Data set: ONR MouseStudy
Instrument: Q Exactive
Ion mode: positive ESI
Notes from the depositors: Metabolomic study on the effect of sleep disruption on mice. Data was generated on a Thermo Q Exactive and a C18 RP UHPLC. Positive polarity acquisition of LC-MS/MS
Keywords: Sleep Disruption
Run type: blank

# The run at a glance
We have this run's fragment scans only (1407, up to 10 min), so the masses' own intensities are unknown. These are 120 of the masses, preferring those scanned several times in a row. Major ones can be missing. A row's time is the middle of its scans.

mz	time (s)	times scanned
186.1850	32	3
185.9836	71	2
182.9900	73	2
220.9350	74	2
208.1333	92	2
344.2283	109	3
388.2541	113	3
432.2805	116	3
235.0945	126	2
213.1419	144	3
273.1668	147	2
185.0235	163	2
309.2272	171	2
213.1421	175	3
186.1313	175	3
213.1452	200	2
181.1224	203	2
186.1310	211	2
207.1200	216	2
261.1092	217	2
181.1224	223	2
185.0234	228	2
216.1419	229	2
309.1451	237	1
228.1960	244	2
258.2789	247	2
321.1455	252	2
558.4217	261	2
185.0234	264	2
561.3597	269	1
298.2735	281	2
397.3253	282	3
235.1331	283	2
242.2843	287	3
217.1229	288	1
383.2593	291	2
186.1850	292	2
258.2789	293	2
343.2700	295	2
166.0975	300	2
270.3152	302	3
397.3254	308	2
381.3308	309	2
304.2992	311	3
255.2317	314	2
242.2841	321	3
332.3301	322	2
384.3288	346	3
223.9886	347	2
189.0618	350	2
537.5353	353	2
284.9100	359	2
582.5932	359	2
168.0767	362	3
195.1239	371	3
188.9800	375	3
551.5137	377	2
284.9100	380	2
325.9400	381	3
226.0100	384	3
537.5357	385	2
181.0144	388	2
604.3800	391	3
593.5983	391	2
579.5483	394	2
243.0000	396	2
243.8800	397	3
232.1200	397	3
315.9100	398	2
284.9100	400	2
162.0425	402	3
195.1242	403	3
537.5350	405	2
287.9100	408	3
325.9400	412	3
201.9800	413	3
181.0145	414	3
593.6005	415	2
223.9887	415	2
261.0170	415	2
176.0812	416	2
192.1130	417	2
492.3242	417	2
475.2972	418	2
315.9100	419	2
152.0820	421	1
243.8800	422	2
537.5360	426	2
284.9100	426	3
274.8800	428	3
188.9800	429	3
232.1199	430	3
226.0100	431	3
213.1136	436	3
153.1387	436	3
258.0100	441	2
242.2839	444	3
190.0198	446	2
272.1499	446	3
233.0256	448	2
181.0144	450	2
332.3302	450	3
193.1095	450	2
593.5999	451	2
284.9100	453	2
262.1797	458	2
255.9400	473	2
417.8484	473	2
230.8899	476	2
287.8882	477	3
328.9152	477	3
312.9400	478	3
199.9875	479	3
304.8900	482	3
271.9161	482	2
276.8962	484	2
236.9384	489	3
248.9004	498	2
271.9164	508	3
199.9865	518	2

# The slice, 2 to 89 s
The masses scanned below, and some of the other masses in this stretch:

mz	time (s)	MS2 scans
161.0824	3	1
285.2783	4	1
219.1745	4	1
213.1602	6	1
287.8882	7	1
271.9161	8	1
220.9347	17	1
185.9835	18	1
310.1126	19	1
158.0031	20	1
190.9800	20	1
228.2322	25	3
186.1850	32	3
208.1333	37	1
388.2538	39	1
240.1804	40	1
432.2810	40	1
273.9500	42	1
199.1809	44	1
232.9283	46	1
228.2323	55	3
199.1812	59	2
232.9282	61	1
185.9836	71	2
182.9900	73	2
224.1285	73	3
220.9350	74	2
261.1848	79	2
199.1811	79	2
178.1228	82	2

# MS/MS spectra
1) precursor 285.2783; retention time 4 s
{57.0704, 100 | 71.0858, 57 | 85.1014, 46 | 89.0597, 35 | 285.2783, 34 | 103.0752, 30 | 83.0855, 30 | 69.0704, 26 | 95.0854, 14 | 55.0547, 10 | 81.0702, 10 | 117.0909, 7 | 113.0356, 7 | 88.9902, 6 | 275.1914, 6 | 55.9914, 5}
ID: Tentatively stearic acid, CCCCCCCCCCCCCCCCCC(=O)O or a related isomer (C18H36O2, [M+H]+).
Annotated peaks:
  m/z 55.0547 C4H7+
  m/z 57.0704 C4H9+
  m/z 69.0704 C5H9+
  m/z 71.0858 C5H11+
  m/z 81.0702 C6H9+
  m/z 83.0855 C6H11+
  m/z 85.1014 C6H13+
  m/z 95.0854 C7H11+
  m/z 103.0752 C5H11O2+
  m/z 117.0909 C6H13O2+
  m/z 285.2783 precursor

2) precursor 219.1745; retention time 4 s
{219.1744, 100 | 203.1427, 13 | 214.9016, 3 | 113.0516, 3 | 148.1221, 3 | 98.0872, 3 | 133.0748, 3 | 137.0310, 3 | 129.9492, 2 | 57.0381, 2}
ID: Best ion formula, uncertain: C15H23O+.

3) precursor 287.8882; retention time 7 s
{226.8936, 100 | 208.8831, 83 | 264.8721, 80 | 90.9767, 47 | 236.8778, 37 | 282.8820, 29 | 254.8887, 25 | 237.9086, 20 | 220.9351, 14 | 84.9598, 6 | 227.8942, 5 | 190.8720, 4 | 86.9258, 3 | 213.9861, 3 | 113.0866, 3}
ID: Reads as inorganic or metal-containing ion.

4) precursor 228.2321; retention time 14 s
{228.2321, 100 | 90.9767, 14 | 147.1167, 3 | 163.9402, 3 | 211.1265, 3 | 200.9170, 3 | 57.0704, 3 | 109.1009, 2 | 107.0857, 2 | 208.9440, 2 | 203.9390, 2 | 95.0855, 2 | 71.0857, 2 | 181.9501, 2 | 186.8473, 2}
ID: Best ion formula, uncertain: C14H30NO+. The call may need more than this one scan.

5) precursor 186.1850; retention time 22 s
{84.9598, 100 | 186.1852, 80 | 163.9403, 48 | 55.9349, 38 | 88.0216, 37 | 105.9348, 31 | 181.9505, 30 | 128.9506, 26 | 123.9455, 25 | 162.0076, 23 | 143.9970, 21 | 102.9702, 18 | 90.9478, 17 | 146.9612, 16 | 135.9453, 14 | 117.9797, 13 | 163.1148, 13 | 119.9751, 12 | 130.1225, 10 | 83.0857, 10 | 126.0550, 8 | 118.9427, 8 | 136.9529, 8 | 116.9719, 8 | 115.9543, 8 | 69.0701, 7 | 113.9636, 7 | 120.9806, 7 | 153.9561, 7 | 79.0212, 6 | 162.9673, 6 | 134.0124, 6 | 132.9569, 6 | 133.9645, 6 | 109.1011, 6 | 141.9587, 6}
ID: Best ion formula, uncertain: C11H24NO+. The call may need more than this one scan. Much of the strong signal is not assigned to this ion.

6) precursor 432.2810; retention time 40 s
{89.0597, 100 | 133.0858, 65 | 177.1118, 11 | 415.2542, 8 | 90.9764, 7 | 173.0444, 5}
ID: [M+NH4]+ of C18H38O10, probably Nonaethylene glycol, OCCOCCOCCOCCOCCOCCOCCOCCOCCO.
Annotated peaks:
  m/z 89.0597 C4H9O2+ from *CCOCCO
  m/z 133.0858 C6H13O3+ from *CCOCCOCCO
  m/z 173.0444 C7H9O5+
  m/z 177.1118 C8H17O4+ from *CCOCCOCCOCCO
  m/z 415.2542 C18H39O10+ loss of NH3
Structure candidates for C18H38O10 [M+NH4]+, most likely first:
  0.87 Nonaethylene glycol, OCCOCCOCCOCCOCCOCCOCCOCCOCCO
  0.13 other

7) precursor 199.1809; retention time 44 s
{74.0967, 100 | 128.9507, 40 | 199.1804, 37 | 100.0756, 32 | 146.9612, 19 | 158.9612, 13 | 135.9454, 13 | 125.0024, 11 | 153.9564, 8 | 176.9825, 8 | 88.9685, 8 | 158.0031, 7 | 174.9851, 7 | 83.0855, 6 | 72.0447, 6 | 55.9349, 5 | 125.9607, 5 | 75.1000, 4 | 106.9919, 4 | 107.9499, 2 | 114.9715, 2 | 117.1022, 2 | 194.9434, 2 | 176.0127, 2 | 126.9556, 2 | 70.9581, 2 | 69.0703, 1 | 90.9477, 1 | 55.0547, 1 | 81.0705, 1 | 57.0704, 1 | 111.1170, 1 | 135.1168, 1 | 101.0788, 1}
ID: Ion C11H23N2O+, likely [M+H]+ of C11H22N2O; structure open. Class: Organic carbonic acids and derivatives. A better scan would help confirm this.
Annotated peaks:
  m/z 72.0447 C3H6NO+
  m/z 74.0967 C4H12N+
  m/z 83.0855 C6H11+
  m/z 100.0756 C5H10NO+ loss of C6H13N
  m/z 199.1804 precursor
Structure candidates for C11H22N2O [M+H]+, most likely first:
  0.20 3-cyclohexyl-1,1-diethylurea, CCN(CC)C(=O)NC1CCCCC1
  0.03 3-(cyclopentylmethyl)-1,1-diethylurea, CCN(CC)C(=O)NCC1CCCC1
  0.77 other

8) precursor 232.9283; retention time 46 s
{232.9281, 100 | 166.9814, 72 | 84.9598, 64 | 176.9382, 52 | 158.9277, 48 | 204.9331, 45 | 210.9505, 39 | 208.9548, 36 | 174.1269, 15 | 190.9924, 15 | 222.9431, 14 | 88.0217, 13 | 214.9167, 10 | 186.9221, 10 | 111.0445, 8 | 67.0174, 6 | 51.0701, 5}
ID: Reads as inorganic or metal-containing ion.

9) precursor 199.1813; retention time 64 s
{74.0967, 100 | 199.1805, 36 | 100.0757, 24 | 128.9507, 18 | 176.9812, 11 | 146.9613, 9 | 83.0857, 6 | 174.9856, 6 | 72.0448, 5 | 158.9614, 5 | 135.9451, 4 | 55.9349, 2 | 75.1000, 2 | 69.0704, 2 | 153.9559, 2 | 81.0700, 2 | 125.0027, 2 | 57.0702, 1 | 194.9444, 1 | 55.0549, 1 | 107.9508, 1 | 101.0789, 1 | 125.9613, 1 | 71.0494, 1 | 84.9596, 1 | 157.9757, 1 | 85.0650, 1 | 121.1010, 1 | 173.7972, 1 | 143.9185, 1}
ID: Ion C11H23N2O+, likely [M+H]+ of C11H22N2O; structure open. Class: Organic carbonic acids and derivatives.
Annotated peaks:
  m/z 72.0448 C3H6NO+
  m/z 74.0967 C4H12N+
  m/z 83.0857 C6H11+
  m/z 100.0757 C5H10NO+ loss of C6H13N
  m/z 199.1805 precursor
Structure candidates for C11H22N2O [M+H]+, most likely first:
  0.45 3-cyclohexyl-1,1-diethylurea, CCN(CC)C(=O)NC1CCCCC1
  0.55 other

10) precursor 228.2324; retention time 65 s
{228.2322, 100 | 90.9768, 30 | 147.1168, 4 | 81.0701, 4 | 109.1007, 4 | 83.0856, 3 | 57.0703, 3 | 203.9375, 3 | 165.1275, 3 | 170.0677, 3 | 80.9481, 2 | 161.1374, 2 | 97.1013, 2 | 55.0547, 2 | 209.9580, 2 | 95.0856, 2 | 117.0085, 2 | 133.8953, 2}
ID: Best ion formula, uncertain: C14H30NO+. A better scan would help confirm this.

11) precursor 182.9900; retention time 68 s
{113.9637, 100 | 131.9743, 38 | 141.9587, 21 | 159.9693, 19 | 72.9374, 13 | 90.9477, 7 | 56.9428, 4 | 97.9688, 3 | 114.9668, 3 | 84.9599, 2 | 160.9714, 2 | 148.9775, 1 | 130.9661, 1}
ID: Reads as inorganic or metal-containing ion.

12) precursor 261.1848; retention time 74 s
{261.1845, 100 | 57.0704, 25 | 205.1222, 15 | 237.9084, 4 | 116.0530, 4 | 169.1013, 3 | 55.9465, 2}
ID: Composition C17H25O2+; not identified further.
Annotated peaks:
  m/z 57.0704 C4H9+
  m/z 205.1222 C13H17O2+ loss of C4H8
  m/z 261.1845 precursor
Structure candidates for C17H24O2 [M+H]+, most likely first:
  0.05 1-(3,5-ditert-butyl-4-hydroxyphenyl)prop-2-en-1-one, C=CC(=O)c1cc(C(C)(C)C)c(O)c(C(C)(C)C)c1
  0.05 3-(3,5-ditert-butyl-4-hydroxyphenyl)prop-2-enal, CC(C)(C)c1cc(C=CC=O)cc(C(C)(C)C)c1O
  0.90 other

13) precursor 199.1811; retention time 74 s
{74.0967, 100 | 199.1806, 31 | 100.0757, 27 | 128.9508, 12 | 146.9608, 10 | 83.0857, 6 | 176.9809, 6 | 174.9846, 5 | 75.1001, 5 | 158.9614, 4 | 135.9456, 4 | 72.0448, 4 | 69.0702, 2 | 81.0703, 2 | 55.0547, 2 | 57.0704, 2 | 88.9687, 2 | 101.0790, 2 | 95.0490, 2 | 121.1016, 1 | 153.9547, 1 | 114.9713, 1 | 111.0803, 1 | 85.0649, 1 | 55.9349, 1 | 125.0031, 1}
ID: Ion C11H23N2O+, likely [M+H]+ of C11H22N2O; structure open. Class: Organic carbonic acids and derivatives.
Annotated peaks:
  m/z 74.0967 C4H12N+
  m/z 83.0857 C6H11+
  m/z 100.0757 C5H10NO+ loss of C6H13N
  m/z 199.1806 precursor
Structure candidates for C11H22N2O [M+H]+, most likely first:
  0.45 3-cyclohexyl-1,1-diethylurea, CCN(CC)C(=O)NC1CCCCC1
  0.55 other

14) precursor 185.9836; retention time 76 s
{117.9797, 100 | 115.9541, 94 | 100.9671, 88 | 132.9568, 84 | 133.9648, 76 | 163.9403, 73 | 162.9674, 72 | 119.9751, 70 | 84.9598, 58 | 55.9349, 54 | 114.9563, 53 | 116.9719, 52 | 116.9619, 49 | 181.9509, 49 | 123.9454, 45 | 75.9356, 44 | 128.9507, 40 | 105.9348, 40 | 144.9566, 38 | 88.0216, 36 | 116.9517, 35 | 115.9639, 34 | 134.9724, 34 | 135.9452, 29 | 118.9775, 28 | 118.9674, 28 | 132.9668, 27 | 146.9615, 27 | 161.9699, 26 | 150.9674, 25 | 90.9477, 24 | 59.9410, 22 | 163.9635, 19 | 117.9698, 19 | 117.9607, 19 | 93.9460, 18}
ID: Reads as inorganic or metal-containing ion.

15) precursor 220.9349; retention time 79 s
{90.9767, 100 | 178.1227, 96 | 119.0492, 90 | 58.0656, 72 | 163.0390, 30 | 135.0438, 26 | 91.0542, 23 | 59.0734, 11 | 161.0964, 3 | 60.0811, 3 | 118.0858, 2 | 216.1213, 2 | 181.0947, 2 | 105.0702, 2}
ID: Unassigned.

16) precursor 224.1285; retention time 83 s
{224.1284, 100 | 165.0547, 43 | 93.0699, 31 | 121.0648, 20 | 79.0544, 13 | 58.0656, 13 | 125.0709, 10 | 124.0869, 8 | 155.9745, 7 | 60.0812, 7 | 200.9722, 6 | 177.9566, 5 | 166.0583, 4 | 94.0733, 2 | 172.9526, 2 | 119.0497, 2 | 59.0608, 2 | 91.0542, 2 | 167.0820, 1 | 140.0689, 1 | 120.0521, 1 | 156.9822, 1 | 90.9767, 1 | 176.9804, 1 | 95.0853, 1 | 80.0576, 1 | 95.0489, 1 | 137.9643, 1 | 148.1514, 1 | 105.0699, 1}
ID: Composition C12H18NO3+; not identified further.
Annotated peaks:
  m/z 58.0656 C3H8N+
  m/z 60.0812 C3H10N+
  m/z 79.0544 C6H7+
  m/z 93.0699 C7H9+
  m/z 121.0648 C8H9O+
  m/z 165.0547 C9H9O3+ loss of C3H9N
  m/z 224.1284 precursor
Structure candidates for C12H18NO3 [M]+, most likely first:
  0.10 tyrosine betaine, C[N+](C)(C)C(Cc1ccc(O)cc1)C(=O)O
  0.05 C[N+](C)(C)CC(OC(=O)O)c1ccccc1 (in silico)
  0.85 other

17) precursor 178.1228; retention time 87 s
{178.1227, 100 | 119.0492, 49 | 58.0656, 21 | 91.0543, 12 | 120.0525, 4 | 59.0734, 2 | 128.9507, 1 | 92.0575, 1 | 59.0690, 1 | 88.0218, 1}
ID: Composition C11H16NO+; not identified further.
Annotated peaks:
  m/z 58.0656 C3H8N+
  m/z 91.0543 C7H7+ loss of C4H9NO
  m/z 119.0492 C8H7O+ loss of C3H9N
  m/z 178.1227 precursor
Structure candidates for C11H16NO [M]+, most likely first:
  0.18 (3-formylphenyl)methyl-trimethylazanium, C[N+](C)(C)Cc1cccc(C=O)c1
  0.18 (2-formylphenyl)methyl-trimethylazanium, C[N+](C)(C)Cc1ccccc1C=O
  0.16 trimethyl(phenacyl)azanium, C[N+](C)(C)CC(=O)c1ccccc1
  0.04 (4-formylphenyl)methyl-trimethylazanium, C[N+](C)(C)Cc1ccc(C=O)cc1
  0.44 other

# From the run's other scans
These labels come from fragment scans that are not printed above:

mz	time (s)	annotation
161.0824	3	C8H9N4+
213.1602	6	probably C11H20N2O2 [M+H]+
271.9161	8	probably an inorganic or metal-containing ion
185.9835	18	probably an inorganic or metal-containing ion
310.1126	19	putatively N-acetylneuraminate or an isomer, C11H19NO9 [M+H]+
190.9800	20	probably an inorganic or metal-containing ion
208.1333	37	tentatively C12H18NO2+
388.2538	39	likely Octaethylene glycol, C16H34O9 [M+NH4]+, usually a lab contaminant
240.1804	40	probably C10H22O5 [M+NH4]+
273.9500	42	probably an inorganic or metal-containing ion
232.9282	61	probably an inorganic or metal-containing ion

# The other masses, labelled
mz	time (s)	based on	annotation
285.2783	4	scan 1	tentatively stearic acid or an isomer, C18H36O2 [M+H]+
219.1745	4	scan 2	tentatively C15H23O+
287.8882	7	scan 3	probably an inorganic or metal-containing ion
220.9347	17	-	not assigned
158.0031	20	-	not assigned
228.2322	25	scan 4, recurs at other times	tentatively C14H30NO+ (perhaps background, or a peak's tail)
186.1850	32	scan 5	tentatively C11H24NO+ (the spectrum may be mixed)
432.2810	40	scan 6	likely Nonaethylene glycol, C18H38O10 [M+NH4]+, usually a lab contaminant
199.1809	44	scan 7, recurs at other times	probably C11H22N2O [M+H]+ (perhaps background, or a peak's tail)
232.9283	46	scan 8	probably an inorganic or metal-containing ion
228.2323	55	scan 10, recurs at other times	tentatively C14H30NO+ (perhaps background, or a peak's tail)
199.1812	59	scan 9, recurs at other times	probably C11H22N2O [M+H]+ (perhaps background, or a peak's tail)
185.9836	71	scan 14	probably an inorganic or metal-containing ion
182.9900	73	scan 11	probably an inorganic or metal-containing ion
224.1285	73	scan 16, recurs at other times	C12H18NO3+ (perhaps background, or a peak's tail)
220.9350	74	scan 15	not assigned
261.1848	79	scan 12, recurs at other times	C17H25O2+ (perhaps background, or a peak's tail)
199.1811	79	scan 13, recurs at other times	probably C11H22N2O [M+H]+ (perhaps background, or a peak's tail)
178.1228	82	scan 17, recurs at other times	C11H16NO+ (perhaps background, or a peak's tail)